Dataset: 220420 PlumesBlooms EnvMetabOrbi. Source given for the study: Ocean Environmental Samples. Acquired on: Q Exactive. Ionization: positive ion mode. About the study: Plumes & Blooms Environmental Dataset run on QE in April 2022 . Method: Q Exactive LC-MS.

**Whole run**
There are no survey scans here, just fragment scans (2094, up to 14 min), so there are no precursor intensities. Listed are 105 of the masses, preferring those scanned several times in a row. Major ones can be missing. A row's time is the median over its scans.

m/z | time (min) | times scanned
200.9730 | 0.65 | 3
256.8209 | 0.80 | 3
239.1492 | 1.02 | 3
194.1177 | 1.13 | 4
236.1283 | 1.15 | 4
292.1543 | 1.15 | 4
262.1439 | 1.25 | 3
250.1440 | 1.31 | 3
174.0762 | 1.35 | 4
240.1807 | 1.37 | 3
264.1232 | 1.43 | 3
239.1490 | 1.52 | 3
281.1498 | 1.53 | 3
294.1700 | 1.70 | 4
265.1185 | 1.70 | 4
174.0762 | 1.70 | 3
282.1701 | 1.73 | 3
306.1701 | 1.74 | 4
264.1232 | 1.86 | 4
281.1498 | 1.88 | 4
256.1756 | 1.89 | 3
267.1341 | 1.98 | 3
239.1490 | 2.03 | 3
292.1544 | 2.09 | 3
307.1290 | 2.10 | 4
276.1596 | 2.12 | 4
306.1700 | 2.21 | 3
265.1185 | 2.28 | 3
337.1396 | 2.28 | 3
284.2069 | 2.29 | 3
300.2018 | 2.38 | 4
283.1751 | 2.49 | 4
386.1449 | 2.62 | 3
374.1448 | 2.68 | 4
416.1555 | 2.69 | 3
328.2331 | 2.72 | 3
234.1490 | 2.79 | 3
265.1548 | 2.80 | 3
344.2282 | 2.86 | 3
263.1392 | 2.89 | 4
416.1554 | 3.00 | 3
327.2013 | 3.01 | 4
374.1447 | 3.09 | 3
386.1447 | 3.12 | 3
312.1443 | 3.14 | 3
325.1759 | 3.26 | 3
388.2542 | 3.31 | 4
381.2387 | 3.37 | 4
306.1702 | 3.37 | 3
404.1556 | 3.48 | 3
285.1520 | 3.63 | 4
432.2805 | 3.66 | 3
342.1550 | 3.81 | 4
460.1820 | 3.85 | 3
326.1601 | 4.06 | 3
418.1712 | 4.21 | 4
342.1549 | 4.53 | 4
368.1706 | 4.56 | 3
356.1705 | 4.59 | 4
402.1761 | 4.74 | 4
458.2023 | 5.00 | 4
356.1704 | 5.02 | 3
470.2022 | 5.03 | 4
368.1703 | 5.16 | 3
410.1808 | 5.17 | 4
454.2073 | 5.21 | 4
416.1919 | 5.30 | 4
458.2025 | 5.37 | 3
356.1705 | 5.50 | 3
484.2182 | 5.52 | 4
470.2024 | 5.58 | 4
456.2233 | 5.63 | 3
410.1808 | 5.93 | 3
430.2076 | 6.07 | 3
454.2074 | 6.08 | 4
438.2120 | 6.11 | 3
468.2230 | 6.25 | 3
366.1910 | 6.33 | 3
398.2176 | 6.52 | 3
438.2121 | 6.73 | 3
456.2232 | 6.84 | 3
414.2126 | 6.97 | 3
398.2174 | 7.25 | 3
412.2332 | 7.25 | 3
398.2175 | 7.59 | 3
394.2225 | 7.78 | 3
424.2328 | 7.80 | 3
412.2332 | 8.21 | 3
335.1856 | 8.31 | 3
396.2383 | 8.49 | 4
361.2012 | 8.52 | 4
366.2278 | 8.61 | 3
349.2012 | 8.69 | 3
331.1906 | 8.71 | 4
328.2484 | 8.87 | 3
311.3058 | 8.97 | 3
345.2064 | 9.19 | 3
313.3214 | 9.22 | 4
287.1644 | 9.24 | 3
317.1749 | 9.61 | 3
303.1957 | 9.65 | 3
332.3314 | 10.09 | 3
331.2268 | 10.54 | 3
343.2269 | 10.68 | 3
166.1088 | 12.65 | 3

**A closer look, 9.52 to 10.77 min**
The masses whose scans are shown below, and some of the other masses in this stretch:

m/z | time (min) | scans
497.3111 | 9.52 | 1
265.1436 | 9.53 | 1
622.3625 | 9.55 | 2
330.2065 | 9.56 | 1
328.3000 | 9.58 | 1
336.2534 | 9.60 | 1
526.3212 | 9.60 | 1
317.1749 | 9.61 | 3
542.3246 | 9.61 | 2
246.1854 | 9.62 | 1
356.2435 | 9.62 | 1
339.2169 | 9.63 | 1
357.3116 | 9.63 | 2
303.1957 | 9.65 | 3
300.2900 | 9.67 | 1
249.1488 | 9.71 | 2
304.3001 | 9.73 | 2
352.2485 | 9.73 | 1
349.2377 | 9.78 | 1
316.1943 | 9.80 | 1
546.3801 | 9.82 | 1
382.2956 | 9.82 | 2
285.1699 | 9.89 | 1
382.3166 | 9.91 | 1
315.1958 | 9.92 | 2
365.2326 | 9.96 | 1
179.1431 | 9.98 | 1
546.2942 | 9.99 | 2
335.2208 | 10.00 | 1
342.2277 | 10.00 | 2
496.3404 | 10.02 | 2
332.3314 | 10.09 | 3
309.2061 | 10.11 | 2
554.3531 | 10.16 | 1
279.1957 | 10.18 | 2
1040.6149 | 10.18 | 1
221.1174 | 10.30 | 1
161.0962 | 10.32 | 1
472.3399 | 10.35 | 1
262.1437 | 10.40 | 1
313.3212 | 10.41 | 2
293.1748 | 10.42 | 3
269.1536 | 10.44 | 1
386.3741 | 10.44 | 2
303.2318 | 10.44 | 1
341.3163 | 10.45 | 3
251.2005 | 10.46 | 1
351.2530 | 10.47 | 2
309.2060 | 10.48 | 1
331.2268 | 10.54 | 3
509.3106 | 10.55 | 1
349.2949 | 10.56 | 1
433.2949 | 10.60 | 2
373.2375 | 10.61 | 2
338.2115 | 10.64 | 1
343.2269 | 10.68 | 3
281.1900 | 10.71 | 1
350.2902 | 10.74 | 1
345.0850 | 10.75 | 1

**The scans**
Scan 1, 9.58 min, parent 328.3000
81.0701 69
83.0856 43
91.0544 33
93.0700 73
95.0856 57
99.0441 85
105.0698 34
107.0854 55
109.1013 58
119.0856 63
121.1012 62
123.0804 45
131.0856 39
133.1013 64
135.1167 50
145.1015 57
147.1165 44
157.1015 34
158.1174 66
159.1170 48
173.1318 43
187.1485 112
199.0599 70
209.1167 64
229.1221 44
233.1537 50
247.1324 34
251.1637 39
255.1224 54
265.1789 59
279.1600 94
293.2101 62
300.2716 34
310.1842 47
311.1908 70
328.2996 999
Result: Ion formula C23H38N+; adduct and structure open.
Peaks:
  328.2996 = C23H38N+ (precursor)
  187.1485 = C14H19+
  173.1318 = C13H17+
  159.1170 = C12H15+
  157.1015 = C12H13+
  147.1165 = C11H15+
  135.1167 = C10H15+
  131.0856 = C10H11+
  121.1012 = C9H13+
  119.0856 = C9H11+
  109.1013 = C8H13+
  107.0854 = C8H11+
  105.0698 = C8H9+
  95.0856 = C7H11+
  93.0700 = C7H9+
  91.0544 = C7H7+
  83.0856 = C6H11+
  81.0701 = C6H9+

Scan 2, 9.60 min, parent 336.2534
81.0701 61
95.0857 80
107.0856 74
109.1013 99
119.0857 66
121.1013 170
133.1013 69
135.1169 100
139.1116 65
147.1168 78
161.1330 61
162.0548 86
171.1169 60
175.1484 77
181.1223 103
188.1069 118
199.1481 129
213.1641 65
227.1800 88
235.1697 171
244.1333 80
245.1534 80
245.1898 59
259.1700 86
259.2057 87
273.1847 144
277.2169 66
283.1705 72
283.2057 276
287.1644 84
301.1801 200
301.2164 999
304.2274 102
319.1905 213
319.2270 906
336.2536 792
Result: Ion formula C20H34NO3+; adduct and structure open.
Peaks:
  336.2536 = C20H34NO3+ (precursor)
  319.2270 = C20H31O3+ loss of NH3
  304.2274 = C19H30NO2+ loss of CH4O
  301.2164 = C20H29O2+ loss of H2O + NH3
  283.2057 = C20H27O+ loss of 2 H2O + NH3
  277.2169 = C18H29O2+ loss of C2H5NO
  273.1847 = C18H25O2+
  259.2057 = C18H27O+ loss of C2H7NO2
  259.1700 = C17H23O2+
  245.1898 = C17H25O+ loss of C3H9NO2
  235.1697 = C15H23O2+
  227.1800 = C17H23+
  181.1223 = C11H17O2+
  175.1484 = C13H19+
  171.1169 = C13H15+
  162.0548 = C9H8NO2+
  161.1330 = C12H17+
  147.1168 = C11H15+
  139.1116 = C9H15O+
  135.1169 = C10H15+
  121.1013 = C9H13+
  119.0857 = C9H11+
  109.1013 = C8H13+
  107.0856 = C8H11+
  95.0857 = C7H11+
  81.0701 = C6H9+

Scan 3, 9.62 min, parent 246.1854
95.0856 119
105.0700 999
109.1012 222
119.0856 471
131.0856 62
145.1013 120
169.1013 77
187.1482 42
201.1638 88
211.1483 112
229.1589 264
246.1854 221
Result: Ion formula C16H24NO+; adduct and structure open.
Peaks:
  246.1854 = C16H24NO+ (precursor)
  229.1589 = C16H21O+ loss of NH3
  211.1483 = C16H19+ loss of H2O + NH3
  201.1638 = C15H21+ loss of CH3NO
  187.1482 = C14H19+ loss of C2H5NO
  169.1013 = C13H13+
  131.0856 = C10H11+
  119.0856 = C9H11+
  109.1012 = C8H13+
  105.0700 = C8H9+
  95.0856 = C7H11+

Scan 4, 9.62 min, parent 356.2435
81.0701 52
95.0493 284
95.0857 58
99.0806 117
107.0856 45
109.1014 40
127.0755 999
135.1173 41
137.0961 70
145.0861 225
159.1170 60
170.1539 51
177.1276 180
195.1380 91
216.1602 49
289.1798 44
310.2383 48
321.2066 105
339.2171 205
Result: Ion formula C19H34NO5+; adduct and structure open.
Peaks:
  339.2171 = C19H31O5+ loss of NH3
  321.2066 = C19H29O4+ loss of H2O + NH3
  310.2383 = C18H32NO3+ loss of CH2O2
  289.1798 = C18H25O3+
  216.1602 = C11H22NO3+
  195.1380 = C12H19O2+
  177.1276 = C12H17O+
  170.1539 = C10H20NO+
  159.1170 = C12H15+
  137.0961 = C9H13O+
  135.1173 = C10H15+
  127.0755 = C7H11O2+
  109.1014 = C8H13+
  107.0856 = C8H11+
  99.0806 = C6H11O+
  95.0857 = C7H11+
  95.0493 = C6H7O+
  81.0701 = C6H9+

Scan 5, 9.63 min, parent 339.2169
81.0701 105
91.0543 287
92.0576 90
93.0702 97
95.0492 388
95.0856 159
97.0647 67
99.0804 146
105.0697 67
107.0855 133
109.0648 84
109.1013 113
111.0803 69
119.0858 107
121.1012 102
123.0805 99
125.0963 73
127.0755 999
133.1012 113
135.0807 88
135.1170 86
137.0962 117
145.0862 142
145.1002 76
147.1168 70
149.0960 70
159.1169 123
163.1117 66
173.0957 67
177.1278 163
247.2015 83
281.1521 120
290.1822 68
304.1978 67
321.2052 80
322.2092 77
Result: Ion formula C19H31O5+; adduct and structure open.
Peaks:
  177.1278 = C12H17O+
  173.0957 = C12H13O+
  163.1117 = C11H15O+
  159.1169 = C12H15+
  149.0960 = C10H13O+
  147.1168 = C11H15+
  137.0962 = C9H13O+
  135.1170 = C10H15+
  135.0807 = C9H11O+
  127.0755 = C7H11O2+
  125.0963 = C8H13O+
  123.0805 = C8H11O+
  121.1012 = C9H13+
  119.0858 = C9H11+
  111.0803 = C7H11O+
  109.1013 = C8H13+
  109.0648 = C7H9O+
  107.0855 = C8H11+
  105.0697 = C8H9+
  99.0804 = C6H11O+
  97.0647 = C6H9O+
  95.0856 = C7H11+
  95.0492 = C6H7O+
  93.0702 = C7H9+
  91.0543 = C7H7+
  81.0701 = C6H9+

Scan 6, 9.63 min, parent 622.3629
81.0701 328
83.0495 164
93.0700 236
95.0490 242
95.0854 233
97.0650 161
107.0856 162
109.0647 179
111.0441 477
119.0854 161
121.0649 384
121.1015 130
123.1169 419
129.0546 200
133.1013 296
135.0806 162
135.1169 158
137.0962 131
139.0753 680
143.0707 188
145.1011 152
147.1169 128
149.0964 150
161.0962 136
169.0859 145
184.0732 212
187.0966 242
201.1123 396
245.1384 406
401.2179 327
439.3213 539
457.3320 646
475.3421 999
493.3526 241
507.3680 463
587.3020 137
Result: Tentative composition C30H56NO10S+.
Peaks:
  493.3526 = C29H49O6+
  475.3421 = C29H47O5+
  457.3320 = C29H45O4+
  439.3213 = C29H43O3+
  401.2179 = C20H33O8+
  245.1384 = C12H21O5+
  201.1123 = C10H17O4+
  187.0966 = C9H15O4+
  169.0859 = C9H13O3+
  161.0962 = C11H13O+
  149.0964 = C10H13O+
  147.1169 = C11H15+
  143.0707 = C7H11O3+
  139.0753 = C8H11O2+
  137.0962 = C9H13O+
  135.1169 = C10H15+
  135.0806 = C9H11O+
  129.0546 = C6H9O3+
  123.1169 = C9H15+
  121.1015 = C9H13+
  121.0649 = C8H9O+
  119.0854 = C9H11+
  111.0441 = C6H7O2+
  109.0647 = C7H9O+
  107.0856 = C8H11+
  97.0650 = C6H9O+
  95.0854 = C7H11+
  95.0490 = C6H7O+
  93.0700 = C7H9+
  83.0495 = C5H7O+
  81.0701 = C6H9+

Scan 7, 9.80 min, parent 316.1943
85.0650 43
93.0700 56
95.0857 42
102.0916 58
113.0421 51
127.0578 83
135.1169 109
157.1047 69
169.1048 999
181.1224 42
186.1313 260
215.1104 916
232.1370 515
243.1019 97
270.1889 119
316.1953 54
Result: C16H30NO3S+; most likely C16H29NO3S as [M+H]+. No structure assigned.
Peaks:
  316.1953 = C16H30NO3S+ (precursor)
  270.1889 = C15H28NOS+ loss of CH2O2
  232.1370 = C11H22NO2S+ loss of C5H8O
  215.1104 = C11H19O2S+
  186.1313 = C10H20NS+
  181.1224 = C11H17O2+
  169.1048 = C10H17S+
  157.1047 = C9H17S+
  135.1169 = C10H15+
  127.0578 = C7H11S+
  113.0421 = C6H9S+
  102.0916 = C5H12NO+
  95.0857 = C7H11+
  93.0700 = C7H9+
  85.0650 = C5H9O+

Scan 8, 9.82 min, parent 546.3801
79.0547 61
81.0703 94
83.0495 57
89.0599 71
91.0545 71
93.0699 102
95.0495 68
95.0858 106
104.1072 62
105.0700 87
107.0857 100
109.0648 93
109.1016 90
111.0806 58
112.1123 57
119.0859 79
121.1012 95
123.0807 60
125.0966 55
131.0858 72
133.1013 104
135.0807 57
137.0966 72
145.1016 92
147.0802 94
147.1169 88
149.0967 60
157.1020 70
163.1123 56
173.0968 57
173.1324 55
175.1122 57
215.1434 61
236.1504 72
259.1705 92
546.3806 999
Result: Ion formula C32H52NO6+; adduct and structure open.
Peaks:
  546.3806 = C32H52NO6+ (precursor)
  259.1705 = C17H23O2+
  236.1504 = C10H22NO5+
  215.1434 = C15H19O+
  175.1122 = C12H15O+
  173.1324 = C13H17+
  173.0968 = C12H13O+
  163.1123 = C11H15O+
  157.1020 = C12H13+
  149.0967 = C10H13O+
  147.1169 = C11H15+
  147.0802 = C10H11O+
  137.0966 = C9H13O+
  135.0807 = C9H11O+
  131.0858 = C10H11+
  125.0966 = C8H13O+
  123.0807 = C8H11O+
  121.1012 = C9H13+
  119.0859 = C9H11+
  112.1123 = C7H14N+
  111.0806 = C7H11O+
  109.1016 = C8H13+
  109.0648 = C7H9O+
  107.0857 = C8H11+
  105.0700 = C8H9+
  104.1072 = C5H14NO+
  95.0858 = C7H11+
  95.0495 = C6H7O+
  93.0699 = C7H9+
  91.0545 = C7H7+
  83.0495 = C5H7O+
  81.0703 = C6H9+
  79.0547 = C6H7+

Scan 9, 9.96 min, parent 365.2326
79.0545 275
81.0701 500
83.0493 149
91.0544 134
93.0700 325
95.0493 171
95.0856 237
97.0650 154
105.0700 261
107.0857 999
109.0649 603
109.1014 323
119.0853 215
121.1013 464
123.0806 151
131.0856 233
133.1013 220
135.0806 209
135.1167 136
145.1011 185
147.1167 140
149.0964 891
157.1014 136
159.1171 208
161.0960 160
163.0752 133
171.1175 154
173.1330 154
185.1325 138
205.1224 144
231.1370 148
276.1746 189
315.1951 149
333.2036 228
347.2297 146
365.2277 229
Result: Ion formula C21H33O5+; adduct and structure open.
Peaks:
  315.1951 = C20H27O3+
  205.1224 = C13H17O2+
  185.1325 = C14H17+
  173.1330 = C13H17+
  171.1175 = C13H15+
  163.0752 = C10H11O2+
  161.0960 = C11H13O+
  159.1171 = C12H15+
  157.1014 = C12H13+
  149.0964 = C10H13O+
  147.1167 = C11H15+
  135.1167 = C10H15+
  135.0806 = C9H11O+
  131.0856 = C10H11+
  123.0806 = C8H11O+
  121.1013 = C9H13+
  119.0853 = C9H11+
  109.1014 = C8H13+
  109.0649 = C7H9O+
  107.0857 = C8H11+
  105.0700 = C8H9+
  97.0650 = C6H9O+
  95.0856 = C7H11+
  95.0493 = C6H7O+
  93.0700 = C7H9+
  91.0544 = C7H7+
  83.0493 = C5H7O+
  81.0701 = C6H9+
  79.0545 = C6H7+

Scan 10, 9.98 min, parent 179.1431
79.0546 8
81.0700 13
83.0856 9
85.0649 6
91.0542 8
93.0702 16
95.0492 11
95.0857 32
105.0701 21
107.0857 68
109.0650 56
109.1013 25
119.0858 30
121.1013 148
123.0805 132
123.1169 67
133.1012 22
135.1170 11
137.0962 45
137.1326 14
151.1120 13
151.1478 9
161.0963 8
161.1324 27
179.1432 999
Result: Ion formula C12H19O+; adduct and structure open.
Peaks:
  179.1432 = C12H19O+ (precursor)
  161.1324 = C12H17+ loss of H2O
  151.1478 = C11H19+ loss of CO
  151.1120 = C10H15O+ loss of C2H4
  137.1326 = C10H17+ loss of C2H2O
  137.0962 = C9H13O+ loss of C3H6
  135.1170 = C10H15+ loss of C2H4O
  123.1169 = C9H15+ loss of C3H4O
  123.0805 = C8H11O+ loss of C4H8
  121.1013 = C9H13+ loss of C3H6O
  119.0858 = C9H11+ loss of C3H8O
  109.1013 = C8H13+ loss of C4H6O
  109.0650 = C7H9O+ loss of C5H10
  107.0857 = C8H11+ loss of C4H8O
  105.0701 = C8H9+ loss of C4H10O
  95.0857 = C7H11+ loss of C5H8O
  95.0492 = C6H7O+ loss of C6H12
  93.0702 = C7H9+ loss of C5H10O
  91.0542 = C7H7+ loss of C5H12O
  85.0649 = C5H9O+ loss of C7H10
  83.0856 = C6H11+ loss of C6H8O
  81.0700 = C6H9+ loss of C6H10O
  79.0546 = C6H7+

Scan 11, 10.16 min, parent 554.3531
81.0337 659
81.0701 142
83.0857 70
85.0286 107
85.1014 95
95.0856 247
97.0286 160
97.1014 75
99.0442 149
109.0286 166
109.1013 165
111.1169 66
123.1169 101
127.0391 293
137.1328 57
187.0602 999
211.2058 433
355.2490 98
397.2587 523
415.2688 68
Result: C26H52NO11+; most likely C26H48O11 as [M+NH4]+. No structure assigned. Likely class: Saccharolipids.
Peaks:
  211.2058 = C14H27O+
  187.0602 = C8H11O5+
  137.1328 = C10H17+
  127.0391 = C6H7O3+
  123.1169 = C9H15+
  111.1169 = C8H15+
  109.1013 = C8H13+
  109.0286 = C6H5O2+
  99.0442 = C5H7O2+
  97.1014 = C7H13+
  97.0286 = C5H5O2+
  95.0856 = C7H11+
  85.1014 = C6H13+
  85.0286 = C4H5O2+
  83.0857 = C6H11+
  81.0701 = C6H9+
  81.0337 = C5H5O+

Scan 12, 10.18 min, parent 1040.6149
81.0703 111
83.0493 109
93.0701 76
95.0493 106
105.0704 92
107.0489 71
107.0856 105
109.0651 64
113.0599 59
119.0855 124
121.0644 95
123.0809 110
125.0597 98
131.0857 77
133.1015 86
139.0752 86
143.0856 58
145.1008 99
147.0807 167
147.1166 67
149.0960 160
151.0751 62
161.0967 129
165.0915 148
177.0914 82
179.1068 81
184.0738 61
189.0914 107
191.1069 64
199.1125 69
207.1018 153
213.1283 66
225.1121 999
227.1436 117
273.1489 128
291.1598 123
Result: C54H90NO18+; most likely C54H86O18 as [M+NH4]+. No structure assigned.
Peaks:
  291.1598 = C17H23O4+
  273.1489 = C17H21O3+
  227.1436 = C16H19O+
  225.1121 = C12H17O4+
  213.1283 = C15H17O+
  207.1018 = C12H15O3+
  199.1125 = C14H15O+
  191.1069 = C12H15O2+
  189.0914 = C12H13O2+
  179.1068 = C11H15O2+
  177.0914 = C11H13O2+
  165.0915 = C10H13O2+
  161.0967 = C11H13O+
  151.0751 = C9H11O2+
  149.0960 = C10H13O+
  147.1166 = C11H15+
  147.0807 = C10H11O+
  143.0856 = C11H11+
  139.0752 = C8H11O2+
  131.0857 = C10H11+
  125.0597 = C7H9O2+
  123.0809 = C8H11O+
  121.0644 = C8H9O+
  119.0855 = C9H11+
  113.0599 = C6H9O2+
  109.0651 = C7H9O+
  107.0856 = C8H11+
  107.0489 = C7H7O+
  105.0704 = C8H9+
  95.0493 = C6H7O+
  93.0701 = C7H9+
  83.0493 = C5H7O+
  81.0703 = C6H9+

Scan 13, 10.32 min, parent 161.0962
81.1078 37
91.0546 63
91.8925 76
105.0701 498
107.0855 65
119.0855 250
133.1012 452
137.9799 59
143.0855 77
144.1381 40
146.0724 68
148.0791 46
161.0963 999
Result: Ion formula C11H13O+; adduct and structure open.
Peaks:
  161.0963 = C11H13O+ (precursor)
  146.0724 = C10H10O+•
  143.0855 = C11H11+ loss of H2O
  119.0855 = C9H11+ loss of C2H2O
  107.0855 = C8H11+ loss of C3H2O
  105.0701 = C8H9+ loss of C3H4O
  91.0546 = C7H7+ loss of C4H6O

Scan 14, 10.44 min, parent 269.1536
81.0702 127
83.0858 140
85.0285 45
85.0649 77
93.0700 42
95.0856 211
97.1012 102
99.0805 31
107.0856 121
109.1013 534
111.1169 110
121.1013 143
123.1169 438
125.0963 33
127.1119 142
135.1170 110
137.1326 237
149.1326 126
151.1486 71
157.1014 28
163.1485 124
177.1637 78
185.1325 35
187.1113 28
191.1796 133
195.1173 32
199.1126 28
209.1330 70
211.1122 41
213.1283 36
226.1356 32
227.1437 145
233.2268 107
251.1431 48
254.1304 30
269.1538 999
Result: Ion formula C18H21O2+; adduct and structure open.
Peaks:
  269.1538 = C18H21O2+ (precursor)
  251.1431 = C18H19O+ loss of H2O
  227.1437 = C16H19O+ loss of C2H2O
  213.1283 = C15H17O+ loss of C3H4O
  211.1122 = C15H15O+ loss of C3H6O
  209.1330 = C16H17+ loss of C2H4O2
  199.1126 = C14H15O+ loss of C4H6O
  195.1173 = C15H15+ loss of C3H6O2
  187.1113 = C13H15O+ loss of C5H6O
  185.1325 = C14H17+ loss of C4H4O2
  157.1014 = C12H13+
  149.1326 = C11H17+
  137.1326 = C10H17+
  135.1170 = C10H15+
  127.1119 = C8H15O+
  125.0963 = C8H13O+
  123.1169 = C9H15+
  121.1013 = C9H13+
  111.1169 = C8H15+
  109.1013 = C8H13+
  107.0856 = C8H11+
  99.0805 = C6H11O+
  97.1012 = C7H13+
  95.0856 = C7H11+
  93.0700 = C7H9+
  85.0649 = C5H9O+
  85.0285 = C4H5O2+
  83.0858 = C6H11+
  81.0702 = C6H9+

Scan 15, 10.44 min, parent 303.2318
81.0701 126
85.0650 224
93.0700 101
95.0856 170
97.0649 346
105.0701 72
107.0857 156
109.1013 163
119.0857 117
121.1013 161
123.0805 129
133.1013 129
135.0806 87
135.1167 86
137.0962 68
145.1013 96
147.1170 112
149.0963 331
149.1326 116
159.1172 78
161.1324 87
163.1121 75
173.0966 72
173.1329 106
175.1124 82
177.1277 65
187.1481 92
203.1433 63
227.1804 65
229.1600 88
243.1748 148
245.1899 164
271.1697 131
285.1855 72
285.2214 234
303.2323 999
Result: Ion formula C20H31O2+; adduct and structure open.
Peaks:
  303.2323 = C20H31O2+ (precursor)
  285.2214 = C20H29O+ loss of H2O
  245.1899 = C17H25O+ loss of C3H6O
  243.1748 = C17H23O+ loss of C3H8O
  227.1804 = C17H23+ loss of C3H8O2
  203.1433 = C14H19O+
  187.1481 = C14H19+
  177.1277 = C12H17O+
  175.1124 = C12H15O+
  173.1329 = C13H17+
  173.0966 = C12H13O+
  163.1121 = C11H15O+
  161.1324 = C12H17+
  159.1172 = C12H15+
  149.1326 = C11H17+
  149.0963 = C10H13O+
  147.1170 = C11H15+
  137.0962 = C9H13O+
  135.1167 = C10H15+
  135.0806 = C9H11O+
  123.0805 = C8H11O+
  121.1013 = C9H13+
  119.0857 = C9H11+
  109.1013 = C8H13+
  107.0857 = C8H11+
  105.0701 = C8H9+
  97.0649 = C6H9O+
  95.0856 = C7H11+
  93.0700 = C7H9+
  85.0650 = C5H9O+
  81.0701 = C6H9+

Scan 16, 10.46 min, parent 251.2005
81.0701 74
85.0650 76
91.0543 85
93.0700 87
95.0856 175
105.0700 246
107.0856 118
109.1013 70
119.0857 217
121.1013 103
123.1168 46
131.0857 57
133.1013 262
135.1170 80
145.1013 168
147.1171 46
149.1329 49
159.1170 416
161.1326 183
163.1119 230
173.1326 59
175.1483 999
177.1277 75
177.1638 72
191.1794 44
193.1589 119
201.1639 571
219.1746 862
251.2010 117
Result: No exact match. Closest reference: 5-hydroxyculmorin, CC1(C)C(O)CCC2(C)C3C(O)CC2(C)C(O)C31 ([M+H-H2O]+ 237.1849), shifted by +14.0157 (+CH2). 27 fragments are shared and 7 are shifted. Ion formula C16H27O2+. Reads as one more CH2 (methylated form or homolog). The scaffold is a hypothesis.
Peaks:
  251.2010 = C16H27O2+ (precursor)
  219.1746 = C15H23O+ loss of CH4O
  201.1639 = C15H21+
  193.1589 = C13H21O+ loss of C3H6O
  191.1794 = C14H23+ loss of C2H4O2
  177.1638 = C13H21+ loss of C3H6O2
  177.1277 = C12H17O+ loss of C4H10O
  175.1483 = C13H19+ loss of C3H8O2
  173.1326 = C13H17+
  163.1119 = C11H15O+ loss of C5H12O
  161.1326 = C12H17+ loss of C4H10O2
  149.1329 = C11H17+
  147.1171 = C11H15+
  135.1170 = C10H15+
  131.0857 = C10H11+
  123.1168 = C9H15+
  121.1013 = C9H13+
  119.0857 = C9H11+
  109.1013 = C8H13+
  107.0856 = C8H11+
  105.0700 = C8H9+
  95.0856 = C7H11+
  93.0700 = C7H9+
  85.0650 = C5H9O+
  81.0701 = C6H9+

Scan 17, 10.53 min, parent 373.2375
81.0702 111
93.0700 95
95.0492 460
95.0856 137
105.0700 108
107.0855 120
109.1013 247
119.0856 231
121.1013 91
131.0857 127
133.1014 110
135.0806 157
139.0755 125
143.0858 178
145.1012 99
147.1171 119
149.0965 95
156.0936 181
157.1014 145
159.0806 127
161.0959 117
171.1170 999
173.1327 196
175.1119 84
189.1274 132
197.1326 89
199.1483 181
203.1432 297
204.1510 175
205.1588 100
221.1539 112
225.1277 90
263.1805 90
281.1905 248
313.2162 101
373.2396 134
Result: Ion formula C23H33O4+; adduct and structure open.
Peaks:
  373.2396 = C23H33O4+ (precursor)
  313.2162 = C21H29O2+ loss of C2H4O2
  281.1905 = C20H25O+ loss of C3H8O3
  263.1805 = C20H23+
  225.1277 = C16H17O+
  221.1539 = C14H21O2+
  205.1588 = C14H21O+
  204.1510 = C14H20O+•
  203.1432 = C14H19O+
  199.1483 = C15H19+
  197.1326 = C15H17+
  189.1274 = C13H17O+
  175.1119 = C12H15O+
  173.1327 = C13H17+
  171.1170 = C13H15+
  161.0959 = C11H13O+
  159.0806 = C11H11O+
  157.1014 = C12H13+
  156.0936 = C12H12+•
  149.0965 = C10H13O+
  147.1171 = C11H15+
  143.0858 = C11H11+
  139.0755 = C8H11O2+
  135.0806 = C9H11O+
  131.0857 = C10H11+
  121.1013 = C9H13+
  119.0856 = C9H11+
  109.1013 = C8H13+
  107.0855 = C8H11+
  105.0700 = C8H9+
  95.0856 = C7H11+
  95.0492 = C6H7O+
  93.0700 = C7H9+
  81.0702 = C6H9+

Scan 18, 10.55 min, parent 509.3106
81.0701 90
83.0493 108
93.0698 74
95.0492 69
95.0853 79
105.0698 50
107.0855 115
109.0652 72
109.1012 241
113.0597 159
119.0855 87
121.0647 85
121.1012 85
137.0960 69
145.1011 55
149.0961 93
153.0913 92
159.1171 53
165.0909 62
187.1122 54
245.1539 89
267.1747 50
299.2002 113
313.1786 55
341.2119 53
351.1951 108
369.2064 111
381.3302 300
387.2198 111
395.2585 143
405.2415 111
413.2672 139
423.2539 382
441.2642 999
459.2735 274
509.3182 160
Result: Ion formula C28H45O8+; adduct and structure open.
Peaks:
  459.2735 = C27H39O6+
  441.2642 = C27H37O5+
  423.2539 = C27H35O4+
  405.2415 = C27H33O3+
  395.2585 = C26H35O3+
  299.2002 = C20H27O2+
  267.1747 = C19H23O+
  245.1539 = C16H21O2+
  187.1122 = C13H15O+
  165.0909 = C10H13O2+
  159.1171 = C12H15+
  153.0913 = C9H13O2+
  149.0961 = C10H13O+
  137.0960 = C9H13O+
  121.1012 = C9H13+
  121.0647 = C8H9O+
  119.0855 = C9H11+
  113.0597 = C6H9O2+
  109.1012 = C8H13+
  109.0652 = C7H9O+
  107.0855 = C8H11+
  105.0698 = C8H9+
  95.0853 = C7H11+
  95.0492 = C6H7O+
  93.0698 = C7H9+
  83.0493 = C5H7O+
  81.0701 = C6H9+

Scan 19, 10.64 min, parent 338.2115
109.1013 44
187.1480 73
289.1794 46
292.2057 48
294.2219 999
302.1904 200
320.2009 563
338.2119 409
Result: Ion formula C22H28NO2+; adduct and structure open.
Peaks:
  338.2119 = C22H28NO2+ (precursor)
  320.2009 = C22H26NO+ loss of H2O
  302.1904 = C22H24N+ loss of 2 H2O
  294.2219 = C21H28N+ loss of CO2
  292.2057 = C21H26N+ loss of CH2O2
  187.1480 = C14H19+
  109.1013 = C8H13+

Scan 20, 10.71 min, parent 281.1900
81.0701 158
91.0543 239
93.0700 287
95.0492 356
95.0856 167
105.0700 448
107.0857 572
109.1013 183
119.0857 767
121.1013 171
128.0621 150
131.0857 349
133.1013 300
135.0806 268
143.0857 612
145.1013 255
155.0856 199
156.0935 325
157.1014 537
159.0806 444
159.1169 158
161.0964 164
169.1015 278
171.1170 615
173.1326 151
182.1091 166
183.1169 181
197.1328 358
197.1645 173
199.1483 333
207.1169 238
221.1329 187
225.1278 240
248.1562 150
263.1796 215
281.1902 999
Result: Ion formula C20H25O+; adduct and structure open.
Peaks:
  281.1902 = C20H25O+ (precursor)
  263.1796 = C20H23+ loss of H2O
  248.1562 = C19H20+•
  225.1278 = C16H17O+ loss of C4H8
  221.1329 = C17H17+ loss of C3H8O
  207.1169 = C16H15+ loss of C4H10O
  199.1483 = C15H19+ loss of C5H6O
  197.1328 = C15H17+ loss of C5H8O
  183.1169 = C14H15+ loss of C6H10O
  182.1091 = C14H14+•
  173.1326 = C13H17+
  171.1170 = C13H15+
  169.1015 = C13H13+
  161.0964 = C11H13O+
  159.1169 = C12H15+
  159.0806 = C11H11O+
  157.1014 = C12H13+
  156.0935 = C12H12+•
  155.0856 = C12H11+
  143.0857 = C11H11+
  135.0806 = C9H11O+
  131.0857 = C10H11+
  128.0621 = C10H8+•
  121.1013 = C9H13+
  119.0857 = C9H11+
  109.1013 = C8H13+
  107.0857 = C8H11+
  105.0700 = C8H9+
  95.0856 = C7H11+
  95.0492 = C6H7O+
  93.0700 = C7H9+
  91.0543 = C7H7+
  81.0701 = C6H9+

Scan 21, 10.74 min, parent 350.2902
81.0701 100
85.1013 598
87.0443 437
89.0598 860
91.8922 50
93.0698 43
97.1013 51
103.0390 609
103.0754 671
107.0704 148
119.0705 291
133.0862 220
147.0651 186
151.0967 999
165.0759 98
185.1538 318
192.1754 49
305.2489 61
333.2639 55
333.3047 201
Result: C18H40NO5+; most likely C18H36O5 as [M+NH4]+. No structure assigned.
Peaks:
  333.2639 = C18H37O5+ loss of NH3
  192.1754 = C13H22N+
  185.1538 = C11H21O2+
  165.0759 = C6H13O5+
  151.0967 = C6H15O4+
  147.0651 = C6H11O4+
  119.0705 = C5H11O3+
  107.0704 = C4H11O3+
  103.0754 = C5H11O2+
  103.0390 = C4H7O3+
  97.1013 = C7H13+
  93.0698 = C7H9+
  87.0443 = C4H7O2+
  85.1013 = C6H13+
  81.0701 = C6H9+

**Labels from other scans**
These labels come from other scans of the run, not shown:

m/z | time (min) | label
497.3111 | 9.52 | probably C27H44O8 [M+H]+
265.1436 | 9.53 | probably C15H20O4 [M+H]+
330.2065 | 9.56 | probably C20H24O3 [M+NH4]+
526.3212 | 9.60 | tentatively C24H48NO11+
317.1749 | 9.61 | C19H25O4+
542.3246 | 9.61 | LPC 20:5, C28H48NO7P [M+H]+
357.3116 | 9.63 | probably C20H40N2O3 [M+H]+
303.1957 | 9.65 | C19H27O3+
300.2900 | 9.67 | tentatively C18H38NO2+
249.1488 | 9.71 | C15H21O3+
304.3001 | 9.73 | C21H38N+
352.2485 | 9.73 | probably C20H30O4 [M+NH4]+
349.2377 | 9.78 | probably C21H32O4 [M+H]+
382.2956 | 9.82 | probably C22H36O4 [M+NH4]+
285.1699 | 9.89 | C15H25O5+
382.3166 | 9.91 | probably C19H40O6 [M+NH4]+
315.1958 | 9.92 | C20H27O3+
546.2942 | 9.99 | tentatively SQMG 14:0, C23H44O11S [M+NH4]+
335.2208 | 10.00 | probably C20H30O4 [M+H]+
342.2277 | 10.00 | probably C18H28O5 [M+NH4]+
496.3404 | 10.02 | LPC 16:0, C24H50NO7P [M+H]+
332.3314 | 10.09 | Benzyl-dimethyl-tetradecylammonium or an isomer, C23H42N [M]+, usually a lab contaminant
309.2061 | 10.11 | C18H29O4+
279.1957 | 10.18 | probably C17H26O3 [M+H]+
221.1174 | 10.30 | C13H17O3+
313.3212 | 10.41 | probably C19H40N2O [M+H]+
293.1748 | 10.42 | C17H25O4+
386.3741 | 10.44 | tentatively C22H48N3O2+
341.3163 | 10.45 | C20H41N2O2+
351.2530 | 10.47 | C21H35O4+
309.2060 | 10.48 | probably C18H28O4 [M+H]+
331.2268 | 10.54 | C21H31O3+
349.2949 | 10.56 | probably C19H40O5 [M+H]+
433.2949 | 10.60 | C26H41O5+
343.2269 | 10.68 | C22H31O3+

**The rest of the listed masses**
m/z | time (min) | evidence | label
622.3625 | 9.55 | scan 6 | tentatively C30H56NO10S+
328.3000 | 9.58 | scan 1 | C23H38N+
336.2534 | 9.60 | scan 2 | C20H34NO3+
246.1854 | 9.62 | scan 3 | C16H24NO+
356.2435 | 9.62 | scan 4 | C19H34NO5+
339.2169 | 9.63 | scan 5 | C19H31O5+
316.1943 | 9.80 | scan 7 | probably C16H29NO3S [M+H]+
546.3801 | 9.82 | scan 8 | C32H52NO6+
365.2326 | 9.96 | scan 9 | C21H33O5+
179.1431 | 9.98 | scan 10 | C12H19O+
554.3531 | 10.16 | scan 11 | probably C26H48O11 [M+NH4]+
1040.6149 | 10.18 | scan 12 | probably C54H86O18 [M+NH4]+
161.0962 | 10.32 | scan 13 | C11H13O+
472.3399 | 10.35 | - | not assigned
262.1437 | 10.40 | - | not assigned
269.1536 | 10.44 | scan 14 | C18H21O2+
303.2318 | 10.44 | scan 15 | C20H31O2+
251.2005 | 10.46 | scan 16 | C16H27O2+
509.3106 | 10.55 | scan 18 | C28H45O8+
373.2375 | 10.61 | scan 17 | C23H33O4+
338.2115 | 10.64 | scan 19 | C22H28NO2+
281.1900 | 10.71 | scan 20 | C20H25O+
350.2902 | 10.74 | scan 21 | probably C18H36O5 [M+NH4]+
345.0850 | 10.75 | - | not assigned